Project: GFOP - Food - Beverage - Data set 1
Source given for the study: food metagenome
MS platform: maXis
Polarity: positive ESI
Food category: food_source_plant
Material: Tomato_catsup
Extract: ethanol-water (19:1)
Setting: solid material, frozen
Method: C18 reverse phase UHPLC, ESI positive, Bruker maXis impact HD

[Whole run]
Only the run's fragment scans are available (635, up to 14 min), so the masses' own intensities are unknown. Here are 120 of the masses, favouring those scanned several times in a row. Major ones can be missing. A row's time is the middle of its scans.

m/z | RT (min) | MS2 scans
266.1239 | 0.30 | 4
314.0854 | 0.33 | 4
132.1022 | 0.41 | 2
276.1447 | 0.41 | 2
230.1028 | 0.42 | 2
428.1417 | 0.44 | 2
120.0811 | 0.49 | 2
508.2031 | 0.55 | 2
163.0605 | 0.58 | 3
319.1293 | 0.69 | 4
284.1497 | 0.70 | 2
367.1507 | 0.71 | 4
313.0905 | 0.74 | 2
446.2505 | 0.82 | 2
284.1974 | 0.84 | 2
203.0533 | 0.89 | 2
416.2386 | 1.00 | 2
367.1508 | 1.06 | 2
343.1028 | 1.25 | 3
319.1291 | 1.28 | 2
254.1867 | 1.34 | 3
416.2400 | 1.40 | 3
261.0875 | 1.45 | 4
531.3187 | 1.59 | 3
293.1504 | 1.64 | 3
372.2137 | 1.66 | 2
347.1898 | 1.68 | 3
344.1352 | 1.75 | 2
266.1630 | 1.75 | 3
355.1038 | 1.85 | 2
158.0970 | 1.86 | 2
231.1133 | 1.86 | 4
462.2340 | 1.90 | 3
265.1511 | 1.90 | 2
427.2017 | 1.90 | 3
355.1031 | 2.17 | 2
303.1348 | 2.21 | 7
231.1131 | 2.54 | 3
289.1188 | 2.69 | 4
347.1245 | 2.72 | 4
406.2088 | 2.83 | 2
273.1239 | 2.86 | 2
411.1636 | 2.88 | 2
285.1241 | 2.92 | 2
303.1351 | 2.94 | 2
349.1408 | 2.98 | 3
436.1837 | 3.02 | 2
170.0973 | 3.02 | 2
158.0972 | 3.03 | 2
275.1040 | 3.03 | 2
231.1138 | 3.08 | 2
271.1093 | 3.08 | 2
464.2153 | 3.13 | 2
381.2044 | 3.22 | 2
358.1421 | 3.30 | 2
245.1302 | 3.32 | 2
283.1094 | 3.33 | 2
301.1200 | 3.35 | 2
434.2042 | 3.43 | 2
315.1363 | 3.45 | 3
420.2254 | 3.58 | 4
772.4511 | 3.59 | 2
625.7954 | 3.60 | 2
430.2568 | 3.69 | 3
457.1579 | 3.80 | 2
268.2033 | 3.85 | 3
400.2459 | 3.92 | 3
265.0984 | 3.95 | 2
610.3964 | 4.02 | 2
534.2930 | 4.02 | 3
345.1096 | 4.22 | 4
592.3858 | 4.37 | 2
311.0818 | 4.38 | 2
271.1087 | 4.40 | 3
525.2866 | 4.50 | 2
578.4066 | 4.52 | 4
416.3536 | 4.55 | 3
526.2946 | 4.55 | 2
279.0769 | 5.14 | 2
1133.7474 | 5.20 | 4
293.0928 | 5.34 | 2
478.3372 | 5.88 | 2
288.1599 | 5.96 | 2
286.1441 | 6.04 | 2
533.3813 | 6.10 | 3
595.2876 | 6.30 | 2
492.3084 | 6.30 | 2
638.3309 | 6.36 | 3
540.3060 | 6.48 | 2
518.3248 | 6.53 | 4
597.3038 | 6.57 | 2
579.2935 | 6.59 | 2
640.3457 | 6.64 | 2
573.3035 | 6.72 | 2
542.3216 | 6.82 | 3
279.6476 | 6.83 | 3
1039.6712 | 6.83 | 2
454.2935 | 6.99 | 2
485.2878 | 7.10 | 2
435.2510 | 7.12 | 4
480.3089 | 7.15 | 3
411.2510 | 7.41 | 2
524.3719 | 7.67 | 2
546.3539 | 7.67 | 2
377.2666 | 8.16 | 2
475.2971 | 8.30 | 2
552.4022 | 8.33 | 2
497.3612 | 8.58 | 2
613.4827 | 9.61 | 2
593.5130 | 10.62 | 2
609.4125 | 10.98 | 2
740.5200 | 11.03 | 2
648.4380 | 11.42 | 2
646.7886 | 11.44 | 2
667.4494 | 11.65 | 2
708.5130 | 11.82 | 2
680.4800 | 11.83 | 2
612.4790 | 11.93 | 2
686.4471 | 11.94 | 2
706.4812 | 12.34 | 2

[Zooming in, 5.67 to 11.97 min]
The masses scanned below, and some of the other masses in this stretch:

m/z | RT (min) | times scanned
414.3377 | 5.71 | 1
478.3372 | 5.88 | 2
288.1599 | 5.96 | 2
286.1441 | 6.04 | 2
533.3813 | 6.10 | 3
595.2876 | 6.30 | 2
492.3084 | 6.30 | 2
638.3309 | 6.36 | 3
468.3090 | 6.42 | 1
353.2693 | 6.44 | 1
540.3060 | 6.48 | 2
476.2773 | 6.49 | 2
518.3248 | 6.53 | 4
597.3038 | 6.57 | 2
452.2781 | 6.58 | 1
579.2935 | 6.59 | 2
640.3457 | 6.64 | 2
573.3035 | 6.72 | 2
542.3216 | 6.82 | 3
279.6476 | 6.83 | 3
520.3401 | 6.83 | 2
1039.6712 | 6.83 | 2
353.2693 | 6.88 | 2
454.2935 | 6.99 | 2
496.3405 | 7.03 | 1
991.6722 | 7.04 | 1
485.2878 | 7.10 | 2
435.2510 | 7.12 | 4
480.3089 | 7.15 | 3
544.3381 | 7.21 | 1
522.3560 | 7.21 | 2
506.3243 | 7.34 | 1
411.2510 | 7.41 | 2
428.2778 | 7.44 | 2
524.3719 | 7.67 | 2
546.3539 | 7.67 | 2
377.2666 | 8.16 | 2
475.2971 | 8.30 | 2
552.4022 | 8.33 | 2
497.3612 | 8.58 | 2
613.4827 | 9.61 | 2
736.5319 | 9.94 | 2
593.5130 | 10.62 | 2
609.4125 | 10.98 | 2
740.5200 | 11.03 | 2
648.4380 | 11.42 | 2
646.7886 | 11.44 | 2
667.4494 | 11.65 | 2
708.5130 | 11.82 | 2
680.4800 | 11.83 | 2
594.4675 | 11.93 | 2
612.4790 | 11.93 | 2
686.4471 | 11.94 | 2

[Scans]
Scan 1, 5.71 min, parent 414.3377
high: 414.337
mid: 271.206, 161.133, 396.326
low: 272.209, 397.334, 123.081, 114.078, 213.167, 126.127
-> Fragments with one fitting formula: 161.133 C12H17+, 123.081 C8H11O+. No confident formula. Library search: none.

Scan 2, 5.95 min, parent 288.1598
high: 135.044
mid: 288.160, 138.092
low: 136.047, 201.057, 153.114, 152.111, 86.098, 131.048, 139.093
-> [M+H]+, C17H21NO3, O=C(C=CCCc1ccc2c(c1)OCO2)N1CCCCC1, Piperanine [level 2].
Annotated peaks: 288.160 = C17H22NO3+ precursor | 138.092 = C8H12NO+ from *C=CC(=O)N1CCCCC1 | 135.044 = C8H7O2+ methylenedioxybenzyl or methoxybenzoyl

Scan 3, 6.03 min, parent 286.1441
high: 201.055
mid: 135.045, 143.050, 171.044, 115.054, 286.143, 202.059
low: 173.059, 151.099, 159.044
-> C17H19NO3, seen as [M+H]+. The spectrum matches Piperine, O=C(C=CC=Cc1ccc2c(c1)OCO2)N1CCCCC1 (MSI level 2). Compound class: Alkaloids and derivatives.
Annotated peaks: 286.143 = C17H20NO3+ precursor | 201.055 = C12H9O3+ from *C(=O)C=CC=Cc1ccc2c(c1)OCO2 | 171.044 = C11H7O2+ loss of C6H13NO | 159.044 = C10H7O2+ loss of C7H13NO | 143.050 = C10H7O+ loss of C7H13NO2 | 135.045 = C8H7O2+ loss of C9H13NO | 115.054 = C9H7+ loss of C8H13NO3

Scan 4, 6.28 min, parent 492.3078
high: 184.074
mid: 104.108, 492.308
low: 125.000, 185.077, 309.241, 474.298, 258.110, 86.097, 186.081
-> lysophosphatidylcholine; LPC 16:2; C24H46NO7P; [M+H]+.
Annotated peaks: 492.308 = C24H47NO7P+ precursor | 184.074 = C5H15NO4P+ | 125.000 = C2H6O4P+ | 104.108 = C5H14NO+

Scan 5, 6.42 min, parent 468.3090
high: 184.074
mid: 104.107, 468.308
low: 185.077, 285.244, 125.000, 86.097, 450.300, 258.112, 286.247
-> Lipid: LPC 14:0 (C22H46NO7P, [M+H]+).
Annotated peaks: 468.308 = C22H47NO7P+ precursor | 285.244 = C17H33O3+ loss of C5H14NO4P | 184.074 = C5H15NO4P+ | 125.000 = C2H6O4P+ | 104.107 = C5H14NO+ | 86.097 = C5H12N+

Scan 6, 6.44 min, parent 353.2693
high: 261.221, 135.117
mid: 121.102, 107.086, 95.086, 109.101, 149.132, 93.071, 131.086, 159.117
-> The ion is C21H37O4+. Confidence 1.00.
Annotated peaks: 261.221 = C18H29O+ loss of C3H8O3 | 159.117 = C12H15+ | 149.132 = C11H17+ | 135.117 = C10H15+ | 131.086 = C10H11+ | 121.102 = C9H13+ | 109.101 = C8H13+ | 107.086 = C8H11+ | 95.086 = C7H11+ | 93.071 = C7H9+

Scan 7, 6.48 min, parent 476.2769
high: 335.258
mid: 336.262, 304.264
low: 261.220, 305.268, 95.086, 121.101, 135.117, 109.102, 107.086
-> lysophosphatidylethanolamine; LPE 18:3; C23H42NO7P; [M+H]+. The chain is known only by its carbons and double bonds.
Annotated peaks: 335.258 = C21H35O3+ loss of C2H8NO4P | 304.264 = C20H34NO+ loss of C3H9O6P | 135.117 = C10H15+ | 121.101 = C9H13+ | 109.102 = C8H13+ | 95.086 = C7H11+

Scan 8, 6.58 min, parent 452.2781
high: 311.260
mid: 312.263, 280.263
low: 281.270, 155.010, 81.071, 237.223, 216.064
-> [M+H]+ of LPE 16:1, C21H42NO7P (rule-based lipid annotation).
Annotated peaks: 311.260 = C19H35O3+ loss of C2H8NO4P | 237.223 = C16H29O+ | 155.010 = C3H8O5P+ | 81.071 = C6H9+

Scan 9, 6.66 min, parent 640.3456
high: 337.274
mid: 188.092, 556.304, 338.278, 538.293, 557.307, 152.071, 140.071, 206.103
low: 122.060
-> Ion C29H55NO12P+, likely [M+H]+ of C29H54NO12P; structure open. Confidence 0.98.
Annotated peaks: 556.304 = C28H47NO8P+ | 538.293 = C28H45NO7P+ | 337.274 = C21H37O3+ | 206.103 = C8H16NO5+ | 188.092 = C8H14NO4+ | 152.071 = C8H10NO2+ | 140.071 = C7H10NO2+ | 122.060 = C7H8NO+
Ranked candidates for C29H54NO12P [M+H]+: CCCCCC=CCC=CCCCCCCCC(=O)OCC(O)COP(=O)(O)OCCNCC1(O)OCC(O)C(O)C1O, p=44% | CCCCCC=CCC=CCCCCCCCC(=O)OC(CO)COP(=O)(O)OCCNCC1(O)OCC(O)C(O)C1O, p=27% | Hexosyl LPE 18:2, CCCCCC=CCC=CCCCCCCCC(=O)OC(CO)COP(=O)(O)OCCNC1OC(CO)C(O)C(O)C1O, p=6% | none of these, p=23%

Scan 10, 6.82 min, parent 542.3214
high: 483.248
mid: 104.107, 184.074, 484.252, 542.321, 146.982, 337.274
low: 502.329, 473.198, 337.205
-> Ion C26H50NNaO7P+, likely [M+Na]+ of C26H50NO7P; structure open. Confidence 0.98.
Annotated peaks: 483.248 = C23H41NaO7P+ loss of C3H9N | 146.982 = C2H5NaO4P+ | 104.107 = C5H14NO+

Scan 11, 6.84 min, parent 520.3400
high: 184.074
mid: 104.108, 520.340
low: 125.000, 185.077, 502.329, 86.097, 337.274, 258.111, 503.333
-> Appears at about the same time as scan 10, and together they fit one molecule, C26H50NO7P, as [M+Na]+ there and [M+H]+ here. lysophosphatidylcholine; LPC 18:2; C26H50NO7P; [M+H]+.
Annotated peaks: 520.340 = C26H51NO7P+ precursor | 502.329 = C26H49NO6P+ loss of H2O | 184.074 = C5H15NO4P+ | 125.000 = C2H6O4P+ | 104.108 = C5H14NO+

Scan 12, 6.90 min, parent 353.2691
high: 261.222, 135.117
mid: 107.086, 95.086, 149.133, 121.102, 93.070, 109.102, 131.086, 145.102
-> The ion is C21H37O4+. Confidence 1.00. Class: Fatty Acyls.
Annotated peaks: 261.222 = C18H29O+ loss of C3H8O3 | 149.133 = C11H17+ | 145.102 = C11H13+ | 135.117 = C10H15+ | 131.086 = C10H11+ | 121.102 = C9H13+ | 109.102 = C8H13+ | 107.086 = C8H11+ | 95.086 = C7H11+ | 93.070 = C7H9+

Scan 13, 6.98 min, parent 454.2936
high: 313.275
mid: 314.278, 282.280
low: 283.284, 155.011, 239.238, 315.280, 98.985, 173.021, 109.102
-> [M+H]+ of LPE 16:0, C21H44NO7P (rule-based lipid annotation).
Annotated peaks: 313.275 = C19H37O3+ loss of C2H8NO4P | 282.280 = C18H36NO+ loss of C3H9O6P

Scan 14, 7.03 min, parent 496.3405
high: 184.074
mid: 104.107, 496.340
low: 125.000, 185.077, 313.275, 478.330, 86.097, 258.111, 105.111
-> LPC 16:0, C24H50NO7P, [M+H]+; lysophosphatidylcholine by its class-specific fragments.
Annotated peaks: 496.340 = C24H51NO7P+ precursor | 478.330 = C24H49NO6P+ loss of H2O | 313.275 = C19H37O3+ loss of C5H14NO4P | 184.074 = C5H15NO4P+ | 125.000 = C2H6O4P+ | 104.107 = C5H14NO+ | 86.097 = C5H12N+

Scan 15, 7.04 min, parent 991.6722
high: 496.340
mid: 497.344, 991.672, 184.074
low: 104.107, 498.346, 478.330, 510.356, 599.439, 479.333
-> Comes out with scan 14, and together they fit one molecule, C24H50NO7P, as [M+H]+ there and [2M+H]+ here. So this ion is probably C48H101N2O14P2+.
Annotated peaks: 991.672 = C48H101N2O14P2+ precursor | 184.074 = C5H15NO4P+ | 104.107 = C5H14NO+

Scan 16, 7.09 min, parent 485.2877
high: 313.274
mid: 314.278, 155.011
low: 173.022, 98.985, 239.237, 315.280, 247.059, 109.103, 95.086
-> C22H45O9P, seen as [M+H]+: LPG 16:0.
Annotated peaks: 313.274 = C19H37O3+ loss of C3H9O6P | 247.059 = C6H16O8P+ | 239.237 = C16H31O+ | 173.022 = C3H10O6P+ | 155.011 = C3H8O5P+ | 109.103 = C8H13+

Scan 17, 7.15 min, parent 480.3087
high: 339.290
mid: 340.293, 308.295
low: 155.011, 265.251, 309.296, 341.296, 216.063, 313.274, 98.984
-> Level 3: LPE 18:1 | C23H46NO7P | [M+H]+. Double-bond position and branching are not determined.
Annotated peaks: 339.290 = C21H39O3+ loss of C2H8NO4P | 308.295 = C20H38NO+ loss of C3H9O6P | 155.011 = C3H8O5P+

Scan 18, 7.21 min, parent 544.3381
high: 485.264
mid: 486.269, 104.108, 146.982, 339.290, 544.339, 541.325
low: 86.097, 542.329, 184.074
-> Level 3: C26H52NO7P | [M+Na]+ | LPC 18:1 or isomer.
Annotated peaks: 544.339 = C26H52NNaO7P+ precursor | 485.264 = C23H43NaO7P+ loss of C3H9N | 146.982 = C2H5NaO4P+ | 104.108 = C5H14NO+ | 86.097 = C5H12N+

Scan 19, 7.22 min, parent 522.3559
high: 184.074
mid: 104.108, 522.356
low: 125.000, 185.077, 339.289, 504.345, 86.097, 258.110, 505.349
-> Comes out with scan 18, and the two masses fit one molecule, C26H52NO7P, as [M+Na]+ there and [M+H]+ here. Level 3: LPC 18:1 | C26H52NO7P | [M+H]+. The chain is known only by its carbons and double bonds.
Annotated peaks: 522.356 = C26H53NO7P+ precursor | 504.345 = C26H51NO6P+ loss of H2O | 339.289 = C21H39O3+ loss of C5H14NO4P | 184.074 = C5H15NO4P+ | 125.000 = C2H6O4P+ | 104.108 = C5H14NO+

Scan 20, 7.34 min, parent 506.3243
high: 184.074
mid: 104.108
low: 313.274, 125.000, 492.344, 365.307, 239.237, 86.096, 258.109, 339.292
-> Fragments are those of a lysophosphatidylcholine. Mass fits LPC 17:2, C25H48NO7P, as [M+H]+.
Annotated peaks: 313.274 = C19H37O3+ loss of C6H12NO4P | 184.074 = C5H15NO4P+ | 125.000 = C2H6O4P+ | 104.108 = C5H14NO+

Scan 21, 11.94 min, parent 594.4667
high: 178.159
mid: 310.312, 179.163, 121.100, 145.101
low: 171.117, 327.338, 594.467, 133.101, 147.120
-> Fragments with one fitting formula: 171.117 C13H15+, 133.101 C10H13+. No confident formula. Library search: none.

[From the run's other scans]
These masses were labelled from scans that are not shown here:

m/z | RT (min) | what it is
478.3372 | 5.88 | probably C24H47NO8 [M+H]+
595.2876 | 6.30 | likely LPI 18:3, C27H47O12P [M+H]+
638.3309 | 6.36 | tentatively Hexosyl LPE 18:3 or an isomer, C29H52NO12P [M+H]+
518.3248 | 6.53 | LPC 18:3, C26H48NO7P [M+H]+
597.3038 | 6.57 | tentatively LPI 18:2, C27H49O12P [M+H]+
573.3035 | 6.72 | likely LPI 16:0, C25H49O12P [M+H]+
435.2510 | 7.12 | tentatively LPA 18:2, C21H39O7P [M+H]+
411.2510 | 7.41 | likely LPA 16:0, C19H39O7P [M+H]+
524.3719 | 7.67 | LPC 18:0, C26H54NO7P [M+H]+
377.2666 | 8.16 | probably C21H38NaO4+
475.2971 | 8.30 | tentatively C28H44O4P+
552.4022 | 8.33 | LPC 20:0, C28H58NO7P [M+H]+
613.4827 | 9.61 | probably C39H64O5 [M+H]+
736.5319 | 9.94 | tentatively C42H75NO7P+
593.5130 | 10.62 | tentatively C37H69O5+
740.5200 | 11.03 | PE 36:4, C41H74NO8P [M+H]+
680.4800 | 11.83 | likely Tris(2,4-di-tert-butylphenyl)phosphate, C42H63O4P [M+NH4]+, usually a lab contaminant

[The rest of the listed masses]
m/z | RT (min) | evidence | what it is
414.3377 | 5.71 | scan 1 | not assigned
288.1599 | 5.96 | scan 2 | putatively Piperanine, C17H21NO3 [M+H]+
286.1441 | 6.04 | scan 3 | putatively Piperine, C17H19NO3 [M+H]+
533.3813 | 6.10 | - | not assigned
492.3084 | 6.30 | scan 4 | LPC 16:2, C24H46NO7P [M+H]+
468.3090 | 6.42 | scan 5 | LPC 14:0, C22H46NO7P [M+H]+
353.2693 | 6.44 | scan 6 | C21H37O4+
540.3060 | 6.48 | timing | probably [M+Na]+ of the molecule that gives 518.3248 (LPC 18:3)
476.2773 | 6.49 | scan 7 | LPE 18:3, C23H42NO7P [M+H]+
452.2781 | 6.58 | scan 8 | LPE 16:1, C21H42NO7P [M+H]+
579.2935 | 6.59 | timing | probably [M+H-H2O]+ of the molecule that gives 597.3038 (tentatively LPI 18:2)
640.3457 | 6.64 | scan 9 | probably C29H54NO12P [M+H]+
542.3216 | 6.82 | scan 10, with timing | probably [M+Na]+ of the molecule that gives 520.3401 (LPC 18:2)
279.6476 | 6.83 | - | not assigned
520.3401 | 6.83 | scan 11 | LPC 18:2, C26H50NO7P [M+H]+
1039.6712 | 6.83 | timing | probably [2M+H]+ of the molecule that gives 520.3401 (LPC 18:2)
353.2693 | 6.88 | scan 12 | C21H37O4+
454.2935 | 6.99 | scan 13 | LPE 16:0, C21H44NO7P [M+H]+
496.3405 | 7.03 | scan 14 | LPC 16:0, C24H50NO7P [M+H]+
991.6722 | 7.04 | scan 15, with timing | probably [2M+H]+ of the molecule that gives 496.3405 (LPC 16:0)
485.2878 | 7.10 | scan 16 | putatively LPG 16:0, C22H45O9P [M+H]+
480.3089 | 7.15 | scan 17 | LPE 18:1, C23H46NO7P [M+H]+
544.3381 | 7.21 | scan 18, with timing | probably [M+Na]+ of the molecule that gives 522.3560 (LPC 18:1)
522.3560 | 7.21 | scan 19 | LPC 18:1, C26H52NO7P [M+H]+
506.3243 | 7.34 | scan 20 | LPC 17:2, C25H48NO7P [M+H]+
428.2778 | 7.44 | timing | probably [M+NH4]+ of the molecule that gives 411.2510 (likely LPA 16:0)
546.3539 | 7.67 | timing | probably [M+Na]+ of the molecule that gives 524.3719 (LPC 18:0)
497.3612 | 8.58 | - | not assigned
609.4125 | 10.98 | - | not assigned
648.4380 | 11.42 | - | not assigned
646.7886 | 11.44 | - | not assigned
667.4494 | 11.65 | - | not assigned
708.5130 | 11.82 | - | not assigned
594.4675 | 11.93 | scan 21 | not assigned
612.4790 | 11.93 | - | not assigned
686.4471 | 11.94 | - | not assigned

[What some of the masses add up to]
- At 6.53 min, 2 masses probably come from one molecule, LPC 18:3 (C26H48NO7P): 518.3248 [M+H]+ and 540.3060 [M+Na]+.
- At 6.57 min, 2 masses probably come from one molecule, tentatively LPI 18:2 (C27H49O12P): 597.3038 [M+H]+ and 579.2935 [M+H-H2O]+.
- At 6.83 min, 3 masses probably come from one molecule, LPC 18:2 (C26H50NO7P): 520.3401 [M+H]+, 542.3216 [M+Na]+ and 1039.6712 [2M+H]+.
- At 7.03 min, 2 masses probably come from one molecule, LPC 16:0 (C24H50NO7P): 496.3405 [M+H]+ and 991.6722 [2M+H]+.
- At 7.21 min, 2 masses probably come from one molecule, LPC 18:1 (C26H52NO7P): 522.3560 [M+H]+ and 544.3381 [M+Na]+.
- At 7.41 min, 2 masses probably come from one molecule, likely LPA 16:0 (C19H39O7P): 411.2510 [M+H]+ and 428.2778 [M+NH4]+.
- At 7.67 min, 2 masses probably come from one molecule, LPC 18:0 (C26H54NO7P): 524.3719 [M+H]+ and 546.3539 [M+Na]+.